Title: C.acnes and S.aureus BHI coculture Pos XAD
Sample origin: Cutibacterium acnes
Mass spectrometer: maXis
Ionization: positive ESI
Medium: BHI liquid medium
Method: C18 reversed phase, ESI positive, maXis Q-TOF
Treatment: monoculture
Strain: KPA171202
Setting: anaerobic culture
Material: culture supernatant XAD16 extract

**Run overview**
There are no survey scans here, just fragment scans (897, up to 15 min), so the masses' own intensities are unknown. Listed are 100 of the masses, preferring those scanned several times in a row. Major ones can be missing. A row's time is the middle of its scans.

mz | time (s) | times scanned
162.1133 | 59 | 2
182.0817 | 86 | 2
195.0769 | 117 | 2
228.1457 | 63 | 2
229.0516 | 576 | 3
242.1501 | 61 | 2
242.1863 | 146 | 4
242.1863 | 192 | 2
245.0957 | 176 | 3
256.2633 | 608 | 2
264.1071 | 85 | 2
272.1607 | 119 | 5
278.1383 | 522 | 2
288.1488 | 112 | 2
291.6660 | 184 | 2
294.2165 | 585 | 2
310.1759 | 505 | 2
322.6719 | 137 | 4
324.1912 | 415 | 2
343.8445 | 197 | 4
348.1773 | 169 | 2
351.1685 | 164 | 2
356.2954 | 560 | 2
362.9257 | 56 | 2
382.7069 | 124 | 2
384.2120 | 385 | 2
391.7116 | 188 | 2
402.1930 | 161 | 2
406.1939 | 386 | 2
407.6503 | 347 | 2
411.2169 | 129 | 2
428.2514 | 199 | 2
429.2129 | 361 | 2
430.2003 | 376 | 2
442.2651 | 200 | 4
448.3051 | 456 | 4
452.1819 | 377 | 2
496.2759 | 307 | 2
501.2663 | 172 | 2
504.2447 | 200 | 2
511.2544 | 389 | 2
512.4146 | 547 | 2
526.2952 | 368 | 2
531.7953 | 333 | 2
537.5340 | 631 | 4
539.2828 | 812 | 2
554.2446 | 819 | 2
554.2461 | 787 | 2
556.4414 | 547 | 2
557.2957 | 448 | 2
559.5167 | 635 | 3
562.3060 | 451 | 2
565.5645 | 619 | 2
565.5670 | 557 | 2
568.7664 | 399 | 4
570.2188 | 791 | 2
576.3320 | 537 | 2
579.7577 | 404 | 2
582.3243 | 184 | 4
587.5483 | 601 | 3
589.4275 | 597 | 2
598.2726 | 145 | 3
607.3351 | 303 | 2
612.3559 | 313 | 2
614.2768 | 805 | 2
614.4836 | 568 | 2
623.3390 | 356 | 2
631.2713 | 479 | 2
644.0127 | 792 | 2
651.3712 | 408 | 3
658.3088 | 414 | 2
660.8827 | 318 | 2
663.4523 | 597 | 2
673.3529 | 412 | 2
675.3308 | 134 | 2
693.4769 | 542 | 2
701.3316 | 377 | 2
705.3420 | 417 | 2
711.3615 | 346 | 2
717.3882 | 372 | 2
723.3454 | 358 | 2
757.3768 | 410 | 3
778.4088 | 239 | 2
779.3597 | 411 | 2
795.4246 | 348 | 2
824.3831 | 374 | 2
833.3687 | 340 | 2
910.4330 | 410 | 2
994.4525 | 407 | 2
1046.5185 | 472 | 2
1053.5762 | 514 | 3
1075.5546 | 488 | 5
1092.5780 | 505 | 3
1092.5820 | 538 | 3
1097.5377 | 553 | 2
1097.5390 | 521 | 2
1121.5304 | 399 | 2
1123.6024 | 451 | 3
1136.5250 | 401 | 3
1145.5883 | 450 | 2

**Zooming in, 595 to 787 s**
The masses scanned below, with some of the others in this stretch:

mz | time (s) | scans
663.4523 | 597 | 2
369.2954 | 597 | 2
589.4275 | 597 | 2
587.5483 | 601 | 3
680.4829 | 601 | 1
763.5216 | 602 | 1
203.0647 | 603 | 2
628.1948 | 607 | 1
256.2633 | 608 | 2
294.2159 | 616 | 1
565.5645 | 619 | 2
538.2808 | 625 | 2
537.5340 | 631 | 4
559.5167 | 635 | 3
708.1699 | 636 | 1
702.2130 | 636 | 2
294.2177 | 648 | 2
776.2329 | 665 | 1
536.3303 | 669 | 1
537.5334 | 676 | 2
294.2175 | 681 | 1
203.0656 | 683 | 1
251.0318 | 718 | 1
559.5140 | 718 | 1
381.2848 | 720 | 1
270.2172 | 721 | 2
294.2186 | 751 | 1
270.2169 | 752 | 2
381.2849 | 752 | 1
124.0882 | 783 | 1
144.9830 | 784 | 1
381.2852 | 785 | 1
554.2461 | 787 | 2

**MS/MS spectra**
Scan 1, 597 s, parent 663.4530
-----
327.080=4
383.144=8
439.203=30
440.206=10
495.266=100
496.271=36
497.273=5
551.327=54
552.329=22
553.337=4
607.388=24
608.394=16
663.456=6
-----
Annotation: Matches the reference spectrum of Tris(2,4-di-tert-butylphenyl)phosphate. Formula C42H63O4P, ion [M+H]+, structure CC(C)(C)c1ccc(OP(=O)(Oc2ccc(C(C)(C)C)cc2C(C)(C)C)Oc2ccc(C(C)(C)C)cc2C(C)(C)C)c(C(C)(C)C)c1. Compound class: Organic acids and derivatives / Organic phosphoric acids and derivatives.
Peak formulas, by exact mass: 383.144 = C22H24O4P+; 439.203 = C26H32O4P+; 495.266 = C30H40O4P+ (loss of C12H24); 551.327 = C34H48O4P+ (loss of C8H16); 663.456 = C42H64O4P+ (precursor)

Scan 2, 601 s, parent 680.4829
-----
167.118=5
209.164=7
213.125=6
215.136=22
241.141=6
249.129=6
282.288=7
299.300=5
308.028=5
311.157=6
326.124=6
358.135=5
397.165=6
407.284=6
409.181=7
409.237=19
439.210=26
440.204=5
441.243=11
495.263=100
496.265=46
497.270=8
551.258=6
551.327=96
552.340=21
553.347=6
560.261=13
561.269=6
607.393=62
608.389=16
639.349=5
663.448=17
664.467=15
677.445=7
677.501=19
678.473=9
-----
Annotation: Appears at about the same time as scan 1, and together they fit one molecule, C42H63O4P, as [M+H]+ there and [M+NH4]+ here. The ion is then C42H67NO4P+.

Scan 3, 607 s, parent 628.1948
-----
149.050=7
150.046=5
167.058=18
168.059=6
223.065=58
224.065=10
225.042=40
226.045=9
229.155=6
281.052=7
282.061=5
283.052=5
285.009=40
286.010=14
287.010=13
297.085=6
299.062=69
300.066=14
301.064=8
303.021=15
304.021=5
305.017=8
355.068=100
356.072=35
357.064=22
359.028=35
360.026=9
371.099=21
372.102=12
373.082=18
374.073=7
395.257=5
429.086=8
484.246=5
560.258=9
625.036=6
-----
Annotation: Likely siloxane background ion. (p = 0.95)

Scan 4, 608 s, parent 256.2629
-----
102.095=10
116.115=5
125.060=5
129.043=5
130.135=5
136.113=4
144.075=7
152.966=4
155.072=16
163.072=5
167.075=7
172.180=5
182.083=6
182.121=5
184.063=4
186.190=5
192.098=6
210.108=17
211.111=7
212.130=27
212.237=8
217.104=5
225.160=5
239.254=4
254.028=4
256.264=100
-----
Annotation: Best ion formula, uncertain: C16H34NO+.

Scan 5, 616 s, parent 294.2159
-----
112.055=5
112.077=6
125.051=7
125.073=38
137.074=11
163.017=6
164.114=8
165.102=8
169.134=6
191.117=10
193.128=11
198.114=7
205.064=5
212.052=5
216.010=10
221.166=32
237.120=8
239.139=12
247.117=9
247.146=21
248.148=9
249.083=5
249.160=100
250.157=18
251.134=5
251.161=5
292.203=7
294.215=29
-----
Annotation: Precursor loses C2H7N to 249.160. Low-mass fragments fit 112.077 C6H10NO+.

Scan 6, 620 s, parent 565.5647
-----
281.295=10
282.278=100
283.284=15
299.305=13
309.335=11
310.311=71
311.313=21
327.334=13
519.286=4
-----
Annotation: Ion formula C36H73N2O2+; adduct and structure open. A better scan would help confirm this.

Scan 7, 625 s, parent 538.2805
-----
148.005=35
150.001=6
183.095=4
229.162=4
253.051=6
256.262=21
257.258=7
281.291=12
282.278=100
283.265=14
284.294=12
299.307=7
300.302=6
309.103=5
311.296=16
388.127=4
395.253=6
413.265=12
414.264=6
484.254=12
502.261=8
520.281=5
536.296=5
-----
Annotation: Ion formula C26H45NNaO7S+; adduct and structure open. A better scan would help confirm this.

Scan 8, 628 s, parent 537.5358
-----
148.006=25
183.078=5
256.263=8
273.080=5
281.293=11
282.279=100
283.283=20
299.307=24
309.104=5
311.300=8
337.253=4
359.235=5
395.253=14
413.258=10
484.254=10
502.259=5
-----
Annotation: Likely formula C34H68N2O2 ([M+H]+, ion C34H69N2O2+). (p = 0.76). Likely class: Fatty Acyls.
Peak formulas, by exact mass: 256.263 = C16H34NO+; 282.279 = C18H36NO+; 299.307 = C18H39N2O+
Structure candidates for C34H68N2O2 [M+H]+, most likely first: 0.22 N-[2-(hexadecanoylamino)ethyl]hexadecanamide, CCCCCCCCCCCCCCCC(=O)NCCNC(=O)CCCCCCCCCCCCCCC; 0.03 2-hexyl-N-[2-(2-hexyldecanoylamino)ethyl]decanamide, CCCCCCCCC(CCCCCC)C(=O)NCCNC(=O)C(CCCCCC)CCCCCCCC; 0.75 something else

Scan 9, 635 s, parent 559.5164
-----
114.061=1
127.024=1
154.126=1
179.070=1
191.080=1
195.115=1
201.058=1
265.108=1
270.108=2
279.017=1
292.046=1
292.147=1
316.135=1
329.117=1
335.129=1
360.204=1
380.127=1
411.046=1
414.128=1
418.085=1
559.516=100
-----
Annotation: Elutes with scan 8, and together they fit one molecule, C34H68N2O2, as [M+H]+ there and [M+Na]+ here. So this ion is probably C34H68N2NaO2+.

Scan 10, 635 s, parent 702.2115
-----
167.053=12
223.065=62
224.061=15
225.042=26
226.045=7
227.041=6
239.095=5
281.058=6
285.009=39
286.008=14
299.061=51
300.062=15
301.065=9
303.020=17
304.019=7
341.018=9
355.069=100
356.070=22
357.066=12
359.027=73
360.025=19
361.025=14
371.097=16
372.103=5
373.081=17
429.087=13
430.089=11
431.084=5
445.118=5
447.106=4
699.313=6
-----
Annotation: Likely siloxane background ion. (p = 0.95)

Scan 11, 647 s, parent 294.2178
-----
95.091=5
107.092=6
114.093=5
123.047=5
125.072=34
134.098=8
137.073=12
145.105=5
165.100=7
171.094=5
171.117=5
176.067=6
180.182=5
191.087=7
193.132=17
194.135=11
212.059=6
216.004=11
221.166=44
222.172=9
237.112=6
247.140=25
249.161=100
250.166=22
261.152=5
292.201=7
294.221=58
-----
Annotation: Precursor loses C2H7N to 249.161. Low-mass fragments fit 171.117 C13H15+, 134.098 C9H12N+.

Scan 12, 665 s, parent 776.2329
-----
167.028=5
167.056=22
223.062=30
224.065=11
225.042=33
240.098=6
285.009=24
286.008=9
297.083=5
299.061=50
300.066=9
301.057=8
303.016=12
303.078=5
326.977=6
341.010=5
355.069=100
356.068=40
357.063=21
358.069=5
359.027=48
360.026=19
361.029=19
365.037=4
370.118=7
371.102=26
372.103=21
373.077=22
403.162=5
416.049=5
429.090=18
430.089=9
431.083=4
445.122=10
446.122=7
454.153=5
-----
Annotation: Likely siloxane background ion. (p = 0.95)

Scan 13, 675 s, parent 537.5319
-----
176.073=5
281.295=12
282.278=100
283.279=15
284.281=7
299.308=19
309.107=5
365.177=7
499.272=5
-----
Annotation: Ion formula C34H69N2O2+; adduct and structure open. A better scan would help confirm this.

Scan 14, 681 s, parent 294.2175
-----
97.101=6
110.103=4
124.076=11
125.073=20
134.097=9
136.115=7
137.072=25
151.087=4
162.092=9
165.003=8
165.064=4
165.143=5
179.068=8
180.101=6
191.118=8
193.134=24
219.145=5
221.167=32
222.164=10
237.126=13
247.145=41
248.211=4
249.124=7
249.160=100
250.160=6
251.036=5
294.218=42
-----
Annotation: Best ion formula, uncertain: C16H28N3O2+. (p = 0.70).
Peak formulas, by exact mass: 97.101 = C7H13+ (loss of C9H15N3O2); 124.076 = C7H10NO+ (loss of C9H18N2O); 134.097 = C9H12N+ (loss of C7H16N2O2); 137.072 = C7H9N2O+ (loss of C9H19NO); 151.087 = C8H11N2O+ (loss of C8H17NO); 162.092 = C10H12NO+ (loss of C6H16N2O); 191.118 = C11H15N2O+ (loss of C5H13NO); 193.134 = C11H17N2O+ (loss of C5H11NO); 221.167 = C13H21N2O+ (loss of C3H7NO); 248.211 = C15H26N3+ (loss of CH2O2); 249.160 = C14H21N2O2+ (loss of C2H7N); 294.218 = C16H28N3O2+ (precursor)

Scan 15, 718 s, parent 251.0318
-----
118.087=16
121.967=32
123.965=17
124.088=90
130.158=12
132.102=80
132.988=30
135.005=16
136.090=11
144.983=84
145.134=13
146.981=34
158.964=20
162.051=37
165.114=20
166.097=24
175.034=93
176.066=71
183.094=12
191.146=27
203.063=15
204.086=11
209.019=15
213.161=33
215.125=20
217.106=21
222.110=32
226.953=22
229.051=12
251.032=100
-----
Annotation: Unknown.

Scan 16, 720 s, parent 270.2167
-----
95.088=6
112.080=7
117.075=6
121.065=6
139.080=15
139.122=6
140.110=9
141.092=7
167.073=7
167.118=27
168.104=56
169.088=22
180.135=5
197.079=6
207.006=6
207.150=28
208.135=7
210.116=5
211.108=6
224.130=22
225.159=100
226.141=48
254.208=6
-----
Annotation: Best ion formula, uncertain: C14H28N3O2+. The call may need more than this one scan. (p = 0.63).
Peak formulas, by exact mass: 121.065 = C8H9O+; 141.092 = C8H13O2+ (loss of C6H15N3); 167.118 = C9H15N2O+ (loss of C5H13NO); 168.104 = C9H14NO2+ (loss of C5H14N2); 207.150 = C12H19N2O+; 225.159 = C12H21N2O2+ (loss of C2H7N)

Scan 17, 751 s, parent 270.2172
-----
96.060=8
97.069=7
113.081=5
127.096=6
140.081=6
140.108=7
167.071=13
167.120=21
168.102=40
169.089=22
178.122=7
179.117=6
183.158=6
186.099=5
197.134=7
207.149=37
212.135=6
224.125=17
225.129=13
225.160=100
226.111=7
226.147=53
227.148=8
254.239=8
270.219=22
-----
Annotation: Best ion formula, uncertain: C14H28N3O2+. The call may need more than this one scan. (p = 0.71).
Peak formulas, by exact mass: 140.081 = C6H10N3O+ (loss of C8H18O); 168.102 = C9H14NO2+ (loss of C5H14N2); 178.122 = C11H16NO+; 207.149 = C12H19N2O+; 225.160 = C12H21N2O2+ (loss of C2H7N); 270.219 = C14H28N3O2+ (precursor)

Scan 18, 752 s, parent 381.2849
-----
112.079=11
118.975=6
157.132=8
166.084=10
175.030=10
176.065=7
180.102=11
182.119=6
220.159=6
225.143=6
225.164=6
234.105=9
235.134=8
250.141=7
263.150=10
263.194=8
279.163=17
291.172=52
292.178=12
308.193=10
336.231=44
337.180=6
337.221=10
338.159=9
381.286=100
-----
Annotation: Best ion formula, uncertain: C20H37N4O3+. A better scan would help confirm this.

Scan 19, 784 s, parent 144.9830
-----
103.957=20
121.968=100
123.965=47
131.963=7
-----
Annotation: Likely inorganic or metal-containing ion. (p = 0.80)

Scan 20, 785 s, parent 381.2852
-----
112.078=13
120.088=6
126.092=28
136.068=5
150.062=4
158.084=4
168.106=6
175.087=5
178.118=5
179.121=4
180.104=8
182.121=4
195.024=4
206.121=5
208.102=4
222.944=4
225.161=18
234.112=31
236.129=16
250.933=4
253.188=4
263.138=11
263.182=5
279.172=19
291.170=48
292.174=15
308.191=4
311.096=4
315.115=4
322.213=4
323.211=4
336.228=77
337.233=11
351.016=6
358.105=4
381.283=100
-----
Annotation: Precursor loses C2H7N to 336.228. Low-mass fragments fit 126.092 C7H12NO+.

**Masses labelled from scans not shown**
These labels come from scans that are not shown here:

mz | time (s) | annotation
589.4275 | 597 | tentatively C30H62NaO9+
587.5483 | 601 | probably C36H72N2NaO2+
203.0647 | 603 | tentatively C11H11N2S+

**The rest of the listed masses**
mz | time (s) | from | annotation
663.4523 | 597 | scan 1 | putatively Tris(2,4-di-tert-butylphenyl)phosphate, C42H63O4P [M+H]+, usually a lab contaminant
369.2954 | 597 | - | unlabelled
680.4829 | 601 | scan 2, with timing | probably [M+NH4]+ of the molecule that gives 663.4523 (putatively Tris(2,4-di-tert-butylphenyl)phosphate), usually a lab contaminant
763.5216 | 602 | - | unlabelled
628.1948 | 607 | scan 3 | probably a siloxane background ion
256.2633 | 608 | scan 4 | tentatively C16H34NO+
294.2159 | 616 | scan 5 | unlabelled
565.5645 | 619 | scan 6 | probably C36H73N2O2+
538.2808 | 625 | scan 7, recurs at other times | probably C26H45NNaO7S+ (perhaps background, or a peak's tail)
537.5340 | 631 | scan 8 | probably C34H68N2O2 [M+H]+
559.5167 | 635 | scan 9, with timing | probably [M+Na]+ of the molecule that gives 537.5340 (C34H68N2O2)
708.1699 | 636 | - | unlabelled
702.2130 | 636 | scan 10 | probably a siloxane background ion
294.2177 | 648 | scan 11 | unlabelled
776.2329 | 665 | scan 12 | probably a siloxane background ion
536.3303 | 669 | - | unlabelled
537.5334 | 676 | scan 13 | probably C34H69N2O2+
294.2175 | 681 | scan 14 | tentatively C16H28N3O2+
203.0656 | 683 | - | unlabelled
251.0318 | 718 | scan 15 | unlabelled
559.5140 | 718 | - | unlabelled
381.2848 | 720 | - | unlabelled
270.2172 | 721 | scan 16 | tentatively C14H28N3O2+
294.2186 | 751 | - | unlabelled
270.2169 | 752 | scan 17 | tentatively C14H28N3O2+
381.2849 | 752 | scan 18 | tentatively C20H37N4O3+
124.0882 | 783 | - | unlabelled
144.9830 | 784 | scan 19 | probably an inorganic or metal-containing ion
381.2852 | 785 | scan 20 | unlabelled
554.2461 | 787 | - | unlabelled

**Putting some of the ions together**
- At 597 s, 2 masses probably come from one molecule, putatively Tris(2,4-di-tert-butylphenyl)phosphate (C42H63O4P), usually a lab contaminant: 663.4523 [M+H]+ and 680.4829 [M+NH4]+.
- At 631 s, 2 masses probably come from one molecule, C34H68N2O2: 537.5340 [M+H]+ and 559.5167 [M+Na]+.